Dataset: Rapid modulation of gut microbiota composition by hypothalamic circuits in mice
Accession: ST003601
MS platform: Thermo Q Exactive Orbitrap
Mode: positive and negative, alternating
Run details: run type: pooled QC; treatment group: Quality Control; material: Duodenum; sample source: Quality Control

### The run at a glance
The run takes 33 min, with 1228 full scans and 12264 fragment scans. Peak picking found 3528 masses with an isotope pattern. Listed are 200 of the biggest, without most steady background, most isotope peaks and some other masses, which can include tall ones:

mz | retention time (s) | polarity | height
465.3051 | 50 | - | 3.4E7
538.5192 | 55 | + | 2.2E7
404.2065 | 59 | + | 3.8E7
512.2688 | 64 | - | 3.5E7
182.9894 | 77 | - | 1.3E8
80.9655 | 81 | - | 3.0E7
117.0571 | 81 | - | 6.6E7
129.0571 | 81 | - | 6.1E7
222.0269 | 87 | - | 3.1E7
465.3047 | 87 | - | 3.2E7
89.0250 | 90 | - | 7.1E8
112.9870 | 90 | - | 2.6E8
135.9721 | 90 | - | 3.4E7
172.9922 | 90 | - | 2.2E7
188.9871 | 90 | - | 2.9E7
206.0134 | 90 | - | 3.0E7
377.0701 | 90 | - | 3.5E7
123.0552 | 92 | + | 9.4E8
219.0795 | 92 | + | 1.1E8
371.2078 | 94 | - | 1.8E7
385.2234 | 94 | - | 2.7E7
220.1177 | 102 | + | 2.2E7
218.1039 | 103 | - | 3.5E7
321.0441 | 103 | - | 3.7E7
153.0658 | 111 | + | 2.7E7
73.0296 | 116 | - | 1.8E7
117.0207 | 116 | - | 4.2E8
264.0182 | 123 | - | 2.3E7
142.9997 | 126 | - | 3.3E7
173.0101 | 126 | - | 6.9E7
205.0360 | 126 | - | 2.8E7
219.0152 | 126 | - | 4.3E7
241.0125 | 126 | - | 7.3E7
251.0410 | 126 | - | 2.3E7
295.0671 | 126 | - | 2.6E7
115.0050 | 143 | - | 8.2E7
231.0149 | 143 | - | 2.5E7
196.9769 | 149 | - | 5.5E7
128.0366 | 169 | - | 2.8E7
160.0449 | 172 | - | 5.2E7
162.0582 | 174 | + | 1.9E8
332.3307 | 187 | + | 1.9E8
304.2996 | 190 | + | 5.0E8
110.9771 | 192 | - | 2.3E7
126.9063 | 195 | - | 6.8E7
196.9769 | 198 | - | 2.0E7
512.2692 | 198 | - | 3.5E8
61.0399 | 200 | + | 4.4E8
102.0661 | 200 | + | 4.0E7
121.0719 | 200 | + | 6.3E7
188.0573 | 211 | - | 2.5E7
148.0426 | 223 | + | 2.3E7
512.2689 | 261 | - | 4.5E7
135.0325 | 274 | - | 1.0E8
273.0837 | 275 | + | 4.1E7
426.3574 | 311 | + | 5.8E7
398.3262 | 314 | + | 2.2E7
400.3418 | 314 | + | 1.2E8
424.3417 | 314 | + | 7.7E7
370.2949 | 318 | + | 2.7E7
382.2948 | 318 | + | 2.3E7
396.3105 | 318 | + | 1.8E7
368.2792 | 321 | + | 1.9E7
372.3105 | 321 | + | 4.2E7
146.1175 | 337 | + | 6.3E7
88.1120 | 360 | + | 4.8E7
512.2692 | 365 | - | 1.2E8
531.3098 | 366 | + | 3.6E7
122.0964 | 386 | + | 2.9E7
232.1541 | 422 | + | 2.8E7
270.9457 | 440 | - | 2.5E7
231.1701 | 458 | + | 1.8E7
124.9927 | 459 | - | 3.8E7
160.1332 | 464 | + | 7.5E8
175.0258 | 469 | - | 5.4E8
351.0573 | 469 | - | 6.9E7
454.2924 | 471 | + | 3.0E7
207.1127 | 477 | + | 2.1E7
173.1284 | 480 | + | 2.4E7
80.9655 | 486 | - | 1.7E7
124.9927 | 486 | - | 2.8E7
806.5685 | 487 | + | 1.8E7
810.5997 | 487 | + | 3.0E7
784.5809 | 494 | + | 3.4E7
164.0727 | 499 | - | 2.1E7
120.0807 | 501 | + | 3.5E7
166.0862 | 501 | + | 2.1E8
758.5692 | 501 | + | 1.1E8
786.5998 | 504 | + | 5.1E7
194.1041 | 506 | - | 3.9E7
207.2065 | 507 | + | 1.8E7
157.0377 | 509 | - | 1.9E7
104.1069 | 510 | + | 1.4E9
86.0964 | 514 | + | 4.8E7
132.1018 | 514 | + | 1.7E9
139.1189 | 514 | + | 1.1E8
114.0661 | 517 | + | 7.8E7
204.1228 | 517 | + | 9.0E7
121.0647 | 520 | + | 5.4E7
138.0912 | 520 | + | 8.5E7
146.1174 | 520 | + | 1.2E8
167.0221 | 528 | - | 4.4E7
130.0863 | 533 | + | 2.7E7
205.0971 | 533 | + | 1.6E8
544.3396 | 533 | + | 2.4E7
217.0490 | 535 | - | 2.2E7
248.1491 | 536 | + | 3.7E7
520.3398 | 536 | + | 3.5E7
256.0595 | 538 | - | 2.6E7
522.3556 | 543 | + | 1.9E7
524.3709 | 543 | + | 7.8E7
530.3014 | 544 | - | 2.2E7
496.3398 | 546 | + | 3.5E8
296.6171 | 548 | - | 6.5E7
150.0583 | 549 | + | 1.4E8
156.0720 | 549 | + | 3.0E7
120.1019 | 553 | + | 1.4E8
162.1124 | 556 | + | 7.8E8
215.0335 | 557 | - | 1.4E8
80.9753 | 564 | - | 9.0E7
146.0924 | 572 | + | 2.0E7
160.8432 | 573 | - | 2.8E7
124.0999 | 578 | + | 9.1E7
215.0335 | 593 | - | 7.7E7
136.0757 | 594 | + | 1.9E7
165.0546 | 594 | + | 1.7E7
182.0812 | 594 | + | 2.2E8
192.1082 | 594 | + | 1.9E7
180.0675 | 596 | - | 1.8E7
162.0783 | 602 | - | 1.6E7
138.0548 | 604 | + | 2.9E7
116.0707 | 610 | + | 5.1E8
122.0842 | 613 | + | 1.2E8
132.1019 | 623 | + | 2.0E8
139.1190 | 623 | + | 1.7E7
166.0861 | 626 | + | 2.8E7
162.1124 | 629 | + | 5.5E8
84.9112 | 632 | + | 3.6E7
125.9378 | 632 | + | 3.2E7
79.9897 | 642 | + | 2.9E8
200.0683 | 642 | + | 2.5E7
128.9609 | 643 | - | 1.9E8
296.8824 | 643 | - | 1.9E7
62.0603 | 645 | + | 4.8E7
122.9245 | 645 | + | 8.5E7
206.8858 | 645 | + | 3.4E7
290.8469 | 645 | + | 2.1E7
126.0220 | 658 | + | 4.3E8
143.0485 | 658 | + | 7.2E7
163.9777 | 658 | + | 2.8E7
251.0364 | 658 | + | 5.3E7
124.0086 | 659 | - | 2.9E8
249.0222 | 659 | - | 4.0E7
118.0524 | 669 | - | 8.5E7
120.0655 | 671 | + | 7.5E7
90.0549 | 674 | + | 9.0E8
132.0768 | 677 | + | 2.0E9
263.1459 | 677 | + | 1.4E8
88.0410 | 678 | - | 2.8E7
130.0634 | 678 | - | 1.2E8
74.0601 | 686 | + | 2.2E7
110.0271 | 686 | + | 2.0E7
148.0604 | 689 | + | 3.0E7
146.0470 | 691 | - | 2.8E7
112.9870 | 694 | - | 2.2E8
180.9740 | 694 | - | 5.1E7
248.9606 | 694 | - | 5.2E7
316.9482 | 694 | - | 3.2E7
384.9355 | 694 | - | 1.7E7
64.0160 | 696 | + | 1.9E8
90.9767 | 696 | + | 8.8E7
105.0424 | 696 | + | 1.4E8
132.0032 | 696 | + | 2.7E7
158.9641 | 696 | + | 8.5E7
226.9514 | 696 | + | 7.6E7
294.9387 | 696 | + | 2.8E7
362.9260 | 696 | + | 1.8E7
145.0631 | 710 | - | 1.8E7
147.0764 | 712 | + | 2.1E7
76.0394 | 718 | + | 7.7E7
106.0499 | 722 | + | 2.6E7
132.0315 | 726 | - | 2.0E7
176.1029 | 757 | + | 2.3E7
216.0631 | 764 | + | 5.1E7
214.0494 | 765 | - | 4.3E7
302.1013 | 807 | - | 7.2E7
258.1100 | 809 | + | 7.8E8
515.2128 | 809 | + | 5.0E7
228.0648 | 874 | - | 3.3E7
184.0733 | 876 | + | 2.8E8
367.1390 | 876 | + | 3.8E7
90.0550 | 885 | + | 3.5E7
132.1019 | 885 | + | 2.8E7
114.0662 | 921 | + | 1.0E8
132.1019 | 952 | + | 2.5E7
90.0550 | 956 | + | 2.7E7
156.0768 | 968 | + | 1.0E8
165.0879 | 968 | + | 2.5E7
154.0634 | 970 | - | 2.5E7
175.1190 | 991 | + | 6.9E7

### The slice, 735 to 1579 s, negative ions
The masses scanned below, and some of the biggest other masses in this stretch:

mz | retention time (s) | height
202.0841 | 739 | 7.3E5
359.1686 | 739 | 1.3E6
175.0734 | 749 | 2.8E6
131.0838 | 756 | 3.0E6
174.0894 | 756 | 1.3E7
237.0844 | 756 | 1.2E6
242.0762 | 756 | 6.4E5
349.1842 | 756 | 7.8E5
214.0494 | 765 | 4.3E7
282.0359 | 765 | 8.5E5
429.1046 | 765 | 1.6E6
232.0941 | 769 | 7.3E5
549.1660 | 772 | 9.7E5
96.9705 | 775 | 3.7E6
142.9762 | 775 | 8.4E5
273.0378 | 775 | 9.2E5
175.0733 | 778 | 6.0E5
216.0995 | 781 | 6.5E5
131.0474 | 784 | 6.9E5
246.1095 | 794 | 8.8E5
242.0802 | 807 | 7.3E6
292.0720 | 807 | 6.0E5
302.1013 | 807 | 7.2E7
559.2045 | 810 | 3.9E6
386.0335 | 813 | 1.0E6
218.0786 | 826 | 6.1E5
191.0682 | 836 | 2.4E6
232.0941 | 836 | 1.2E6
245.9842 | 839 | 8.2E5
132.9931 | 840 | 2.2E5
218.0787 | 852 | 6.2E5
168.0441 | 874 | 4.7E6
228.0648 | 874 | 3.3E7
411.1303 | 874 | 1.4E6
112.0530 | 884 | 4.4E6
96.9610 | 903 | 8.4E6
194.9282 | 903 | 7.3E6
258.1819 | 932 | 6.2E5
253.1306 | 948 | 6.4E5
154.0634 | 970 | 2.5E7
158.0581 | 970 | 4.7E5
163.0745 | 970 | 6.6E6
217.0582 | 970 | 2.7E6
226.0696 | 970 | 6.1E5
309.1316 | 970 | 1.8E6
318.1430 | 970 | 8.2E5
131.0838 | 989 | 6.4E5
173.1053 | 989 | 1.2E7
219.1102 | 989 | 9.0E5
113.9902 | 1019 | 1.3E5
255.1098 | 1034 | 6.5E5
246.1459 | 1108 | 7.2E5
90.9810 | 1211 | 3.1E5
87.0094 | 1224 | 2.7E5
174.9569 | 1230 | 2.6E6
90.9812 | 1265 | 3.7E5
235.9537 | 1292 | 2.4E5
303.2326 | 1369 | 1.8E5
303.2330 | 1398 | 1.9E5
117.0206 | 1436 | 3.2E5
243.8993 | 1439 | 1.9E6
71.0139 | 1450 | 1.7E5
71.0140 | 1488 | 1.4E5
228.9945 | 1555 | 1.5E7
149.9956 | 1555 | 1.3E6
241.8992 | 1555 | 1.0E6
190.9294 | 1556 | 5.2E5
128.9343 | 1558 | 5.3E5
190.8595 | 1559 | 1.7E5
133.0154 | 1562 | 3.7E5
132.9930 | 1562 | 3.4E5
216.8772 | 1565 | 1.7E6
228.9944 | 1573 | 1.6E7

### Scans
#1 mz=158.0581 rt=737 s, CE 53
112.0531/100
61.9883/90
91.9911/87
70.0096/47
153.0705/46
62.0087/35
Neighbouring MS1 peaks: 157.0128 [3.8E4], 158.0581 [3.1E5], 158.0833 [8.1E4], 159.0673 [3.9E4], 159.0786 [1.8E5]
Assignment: Ion formula probably C3H13NO4P-.

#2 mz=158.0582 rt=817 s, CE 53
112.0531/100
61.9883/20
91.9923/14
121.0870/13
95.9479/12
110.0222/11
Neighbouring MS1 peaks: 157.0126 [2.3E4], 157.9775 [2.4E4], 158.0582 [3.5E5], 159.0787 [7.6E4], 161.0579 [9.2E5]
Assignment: Ion formula probably C3H13NO4P-. Confidence 0.82.

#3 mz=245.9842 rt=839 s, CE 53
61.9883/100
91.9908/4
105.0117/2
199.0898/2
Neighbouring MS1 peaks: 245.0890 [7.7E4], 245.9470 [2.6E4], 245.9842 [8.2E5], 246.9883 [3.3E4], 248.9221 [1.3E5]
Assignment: Formula candidates: C4H9NO7PS-, score 0.34. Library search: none.

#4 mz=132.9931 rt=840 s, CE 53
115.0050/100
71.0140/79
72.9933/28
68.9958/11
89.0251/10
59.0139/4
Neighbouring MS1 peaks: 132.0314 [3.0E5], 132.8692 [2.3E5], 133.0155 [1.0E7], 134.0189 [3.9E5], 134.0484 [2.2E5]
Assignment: Small ions: 71.0140 C3H3O2-. Formula: undetermined. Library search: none. The spectrum may be mixed.

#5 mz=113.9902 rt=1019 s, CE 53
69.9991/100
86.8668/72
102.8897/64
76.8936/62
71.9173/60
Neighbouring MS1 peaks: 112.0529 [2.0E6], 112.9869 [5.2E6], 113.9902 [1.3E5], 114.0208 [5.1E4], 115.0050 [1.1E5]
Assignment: Reads as inorganic or metal-containing ion. Confidence 0.65.

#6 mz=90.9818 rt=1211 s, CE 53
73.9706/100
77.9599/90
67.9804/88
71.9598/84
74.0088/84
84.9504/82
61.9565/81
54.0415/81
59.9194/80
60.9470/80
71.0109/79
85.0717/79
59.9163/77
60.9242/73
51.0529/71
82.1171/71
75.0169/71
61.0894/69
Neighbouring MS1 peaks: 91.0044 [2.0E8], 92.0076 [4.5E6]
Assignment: Reads as inorganic or metal-containing ion. Confidence 0.65. The spectrum may be mixed.

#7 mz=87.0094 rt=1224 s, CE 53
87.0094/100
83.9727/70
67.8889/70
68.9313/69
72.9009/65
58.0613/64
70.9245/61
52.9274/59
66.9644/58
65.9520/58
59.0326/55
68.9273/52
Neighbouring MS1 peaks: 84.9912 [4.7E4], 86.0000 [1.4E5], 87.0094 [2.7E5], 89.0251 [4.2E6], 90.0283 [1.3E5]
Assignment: Reads as inorganic or metal-containing ion. Confidence 0.65.

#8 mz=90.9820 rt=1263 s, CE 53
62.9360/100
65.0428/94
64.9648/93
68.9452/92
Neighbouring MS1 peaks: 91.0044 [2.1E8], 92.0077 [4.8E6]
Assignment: Reads as inorganic or metal-containing ion. Confidence 0.65. The spectrum may be mixed.

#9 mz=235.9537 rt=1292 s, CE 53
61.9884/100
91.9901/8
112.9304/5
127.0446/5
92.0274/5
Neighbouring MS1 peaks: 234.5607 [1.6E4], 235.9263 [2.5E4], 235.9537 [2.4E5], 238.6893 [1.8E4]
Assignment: Formula candidates: C5H3ClN3O4S-, score 0.13. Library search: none.

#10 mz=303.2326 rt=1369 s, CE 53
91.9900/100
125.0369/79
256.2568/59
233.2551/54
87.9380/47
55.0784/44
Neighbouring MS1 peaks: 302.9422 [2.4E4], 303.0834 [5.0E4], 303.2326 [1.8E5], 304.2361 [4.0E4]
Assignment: Ion formula probably C20H31O2-. Some main peaks are unassigned, so the spectrum may be mixed.

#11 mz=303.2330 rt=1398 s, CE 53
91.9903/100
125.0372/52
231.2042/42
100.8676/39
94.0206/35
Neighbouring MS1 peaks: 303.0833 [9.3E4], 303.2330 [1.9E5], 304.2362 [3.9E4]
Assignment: Ion formula probably C20H31O2-. Some main peaks are unassigned, so the spectrum may be mixed.

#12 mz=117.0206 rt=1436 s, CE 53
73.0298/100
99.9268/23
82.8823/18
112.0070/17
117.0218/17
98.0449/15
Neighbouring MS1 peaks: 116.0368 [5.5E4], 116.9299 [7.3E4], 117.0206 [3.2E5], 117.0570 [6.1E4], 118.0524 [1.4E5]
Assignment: Mass differences fit CO2 to 73.0298. Small ions: 73.0298 C3H5O2-. Formula: undetermined. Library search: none.

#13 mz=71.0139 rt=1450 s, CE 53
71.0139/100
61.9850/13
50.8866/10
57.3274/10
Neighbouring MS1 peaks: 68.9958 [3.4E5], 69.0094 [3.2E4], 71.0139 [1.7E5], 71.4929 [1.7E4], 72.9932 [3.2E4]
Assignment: Ion formula probably C3H3O2-. This ion alone may not settle the call.

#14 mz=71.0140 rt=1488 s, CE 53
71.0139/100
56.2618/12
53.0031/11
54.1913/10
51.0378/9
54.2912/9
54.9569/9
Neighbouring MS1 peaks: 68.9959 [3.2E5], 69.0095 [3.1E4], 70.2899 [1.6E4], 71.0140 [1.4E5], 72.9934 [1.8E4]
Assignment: Ion formula probably C3H3O2-.

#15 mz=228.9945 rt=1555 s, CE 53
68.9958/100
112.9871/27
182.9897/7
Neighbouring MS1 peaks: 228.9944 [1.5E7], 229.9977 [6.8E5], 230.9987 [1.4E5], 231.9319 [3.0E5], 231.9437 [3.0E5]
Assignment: Ion formula probably C4H3F6O4-. Confidence 0.84.
Peak assignments:
182.9897 C3HF6O2-
68.9958 CF3-

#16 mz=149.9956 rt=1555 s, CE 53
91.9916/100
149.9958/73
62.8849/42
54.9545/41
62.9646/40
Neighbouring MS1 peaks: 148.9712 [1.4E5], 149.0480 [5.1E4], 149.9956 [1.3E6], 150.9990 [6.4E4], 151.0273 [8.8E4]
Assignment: Reads as inorganic or metal-containing ion. Confidence 0.65.

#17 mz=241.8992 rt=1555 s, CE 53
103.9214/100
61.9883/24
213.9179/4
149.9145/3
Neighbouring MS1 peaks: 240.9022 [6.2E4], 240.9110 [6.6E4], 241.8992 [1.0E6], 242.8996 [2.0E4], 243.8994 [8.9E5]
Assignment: Reads as inorganic or metal-containing ion. Confidence 0.80.

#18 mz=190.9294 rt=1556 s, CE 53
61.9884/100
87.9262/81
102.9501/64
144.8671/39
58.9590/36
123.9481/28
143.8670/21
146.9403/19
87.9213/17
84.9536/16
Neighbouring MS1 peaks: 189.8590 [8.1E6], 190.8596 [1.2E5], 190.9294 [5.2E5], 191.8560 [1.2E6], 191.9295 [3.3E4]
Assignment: Reads as inorganic or metal-containing ion. Confidence 0.80.

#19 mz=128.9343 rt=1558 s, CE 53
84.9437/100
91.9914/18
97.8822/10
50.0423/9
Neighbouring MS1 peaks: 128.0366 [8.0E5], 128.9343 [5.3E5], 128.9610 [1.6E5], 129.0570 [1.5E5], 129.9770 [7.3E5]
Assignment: Reads as inorganic or metal-containing ion. Confidence 0.65.

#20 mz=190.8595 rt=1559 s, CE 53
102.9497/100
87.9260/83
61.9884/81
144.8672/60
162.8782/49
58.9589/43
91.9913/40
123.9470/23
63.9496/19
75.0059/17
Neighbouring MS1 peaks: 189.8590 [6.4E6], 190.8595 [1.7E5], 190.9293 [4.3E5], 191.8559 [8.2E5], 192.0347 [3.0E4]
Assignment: Reads as inorganic or metal-containing ion. Confidence 0.80. The spectrum may be mixed.

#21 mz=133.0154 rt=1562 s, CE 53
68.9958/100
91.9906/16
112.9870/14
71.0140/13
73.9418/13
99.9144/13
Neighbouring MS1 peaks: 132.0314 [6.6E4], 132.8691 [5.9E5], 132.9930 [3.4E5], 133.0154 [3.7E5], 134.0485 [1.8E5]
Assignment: Small ions: 71.0140 C3H3O2-. Formula: undetermined. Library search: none. The spectrum may be mixed.

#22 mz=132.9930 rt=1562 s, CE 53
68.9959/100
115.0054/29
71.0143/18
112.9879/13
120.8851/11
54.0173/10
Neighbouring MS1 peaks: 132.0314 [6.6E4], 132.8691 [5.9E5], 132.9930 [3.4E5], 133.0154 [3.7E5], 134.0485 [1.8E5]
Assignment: Small ions: 71.0143 C3H3O2-. Formula: undetermined. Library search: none. The spectrum may be mixed.

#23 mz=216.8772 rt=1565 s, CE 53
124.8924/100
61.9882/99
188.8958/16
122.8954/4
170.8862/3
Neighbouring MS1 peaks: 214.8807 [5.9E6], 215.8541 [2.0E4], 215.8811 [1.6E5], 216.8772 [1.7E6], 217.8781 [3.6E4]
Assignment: Reads as inorganic or metal-containing ion. Confidence 0.80.

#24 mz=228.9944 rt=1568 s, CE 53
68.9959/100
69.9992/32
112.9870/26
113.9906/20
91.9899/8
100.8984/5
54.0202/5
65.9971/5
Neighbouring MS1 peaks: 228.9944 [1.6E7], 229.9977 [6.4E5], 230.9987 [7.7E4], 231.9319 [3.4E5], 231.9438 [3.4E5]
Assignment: The ion is C4H3F6O4-. A better scan would help confirm this. Confidence 0.97.
Peak assignments:
68.9959 CF3-

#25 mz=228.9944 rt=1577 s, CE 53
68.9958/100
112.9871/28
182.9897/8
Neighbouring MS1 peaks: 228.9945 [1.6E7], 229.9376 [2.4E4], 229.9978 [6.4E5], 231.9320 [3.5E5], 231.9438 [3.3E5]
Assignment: Ion formula probably C4H3F6O4-. Confidence 0.84.
Peak assignments:
182.9897 C3HF6O2-
68.9958 CF3-

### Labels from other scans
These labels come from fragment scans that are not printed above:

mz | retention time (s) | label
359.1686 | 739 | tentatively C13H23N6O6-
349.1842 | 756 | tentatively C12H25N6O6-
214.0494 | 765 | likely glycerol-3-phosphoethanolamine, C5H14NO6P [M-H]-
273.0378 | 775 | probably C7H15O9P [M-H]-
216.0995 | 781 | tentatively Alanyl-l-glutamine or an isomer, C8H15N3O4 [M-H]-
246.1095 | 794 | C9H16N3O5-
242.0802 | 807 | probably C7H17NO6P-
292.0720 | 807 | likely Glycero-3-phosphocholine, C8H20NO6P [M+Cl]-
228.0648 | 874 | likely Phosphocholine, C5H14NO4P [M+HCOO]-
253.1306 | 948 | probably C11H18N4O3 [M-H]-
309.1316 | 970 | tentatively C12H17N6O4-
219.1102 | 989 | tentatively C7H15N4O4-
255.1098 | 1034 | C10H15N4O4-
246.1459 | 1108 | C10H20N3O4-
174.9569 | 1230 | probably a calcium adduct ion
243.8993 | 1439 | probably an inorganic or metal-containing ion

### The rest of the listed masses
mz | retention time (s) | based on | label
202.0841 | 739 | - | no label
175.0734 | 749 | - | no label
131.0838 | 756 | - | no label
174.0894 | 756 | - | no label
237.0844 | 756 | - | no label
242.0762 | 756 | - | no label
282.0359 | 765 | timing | probably [M-H+HCOONa]- of the molecule that gives 214.0494 (likely glycerol-3-phosphoethanolamine)
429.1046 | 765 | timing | probably [2M-H]- of the molecule that gives 214.0494 (likely glycerol-3-phosphoethanolamine)
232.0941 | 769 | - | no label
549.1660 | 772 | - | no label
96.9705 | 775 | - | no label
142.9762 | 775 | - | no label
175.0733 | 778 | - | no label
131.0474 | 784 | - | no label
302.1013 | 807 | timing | probably [M+HCOO]- of the molecule that gives 292.0720 (likely Glycero-3-phosphocholine)
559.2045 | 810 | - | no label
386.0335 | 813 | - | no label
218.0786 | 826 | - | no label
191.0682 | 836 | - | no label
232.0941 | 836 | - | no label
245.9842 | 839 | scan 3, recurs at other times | no label (perhaps background, or a peak's tail)
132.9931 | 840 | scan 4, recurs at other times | no label (perhaps background, or a peak's tail)
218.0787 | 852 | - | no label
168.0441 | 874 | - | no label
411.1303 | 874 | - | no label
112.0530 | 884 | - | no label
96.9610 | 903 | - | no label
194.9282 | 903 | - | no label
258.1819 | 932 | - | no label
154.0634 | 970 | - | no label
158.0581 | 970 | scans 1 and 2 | tentatively C3H13NO4P-
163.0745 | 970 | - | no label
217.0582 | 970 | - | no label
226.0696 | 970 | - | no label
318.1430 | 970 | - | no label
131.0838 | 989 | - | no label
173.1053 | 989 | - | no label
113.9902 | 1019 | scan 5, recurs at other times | probably an inorganic or metal-containing ion (perhaps background, or a peak's tail)
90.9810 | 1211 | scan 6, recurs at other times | probably an inorganic or metal-containing ion (perhaps background, or a peak's tail)
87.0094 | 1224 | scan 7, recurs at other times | probably an inorganic or metal-containing ion (perhaps background, or a peak's tail)
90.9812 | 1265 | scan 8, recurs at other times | probably an inorganic or metal-containing ion (perhaps background, or a peak's tail)
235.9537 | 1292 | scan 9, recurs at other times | no label (perhaps background, or a peak's tail)
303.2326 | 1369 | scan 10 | tentatively C20H31O2- (the spectrum may be mixed)
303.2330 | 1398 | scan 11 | tentatively C20H31O2- (the spectrum may be mixed)
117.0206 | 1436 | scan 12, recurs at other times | no label (perhaps background, or a peak's tail)
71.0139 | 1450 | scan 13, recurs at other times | tentatively C3H3O2- (perhaps background, or a peak's tail)
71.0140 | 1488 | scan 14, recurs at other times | tentatively C3H3O2- (perhaps background, or a peak's tail)
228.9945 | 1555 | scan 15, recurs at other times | tentatively C4H3F6O4- (perhaps background, or a peak's tail)
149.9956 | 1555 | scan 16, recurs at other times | probably an inorganic or metal-containing ion (perhaps background, or a peak's tail)
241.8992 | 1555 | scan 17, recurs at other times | probably an inorganic or metal-containing ion (perhaps background, or a peak's tail)
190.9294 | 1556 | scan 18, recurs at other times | probably an inorganic or metal-containing ion (perhaps background, or a peak's tail)
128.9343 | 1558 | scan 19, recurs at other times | probably an inorganic or metal-containing ion (perhaps background, or a peak's tail)
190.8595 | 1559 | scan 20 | probably an inorganic or metal-containing ion
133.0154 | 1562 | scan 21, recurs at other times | no label (perhaps background, or a peak's tail)
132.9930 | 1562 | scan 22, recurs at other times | no label (perhaps background, or a peak's tail)
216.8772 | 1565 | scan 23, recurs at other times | probably an inorganic or metal-containing ion (perhaps background, or a peak's tail)
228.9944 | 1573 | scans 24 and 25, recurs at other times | probably C4H3F6O4- (perhaps background, or a peak's tail)

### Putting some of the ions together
- At 765 s, 3 masses probably come from one molecule, likely glycerol-3-phosphoethanolamine (C5H14NO6P): 214.0494 [M-H]-, 282.0359 [M-H+HCOONa]- and 429.1046 [2M-H]-.
- At 807 s, 2 masses probably come from one molecule, likely Glycero-3-phosphocholine (C8H20NO6P): 292.0720 [M+Cl]- and 302.1013 [M+HCOO]-.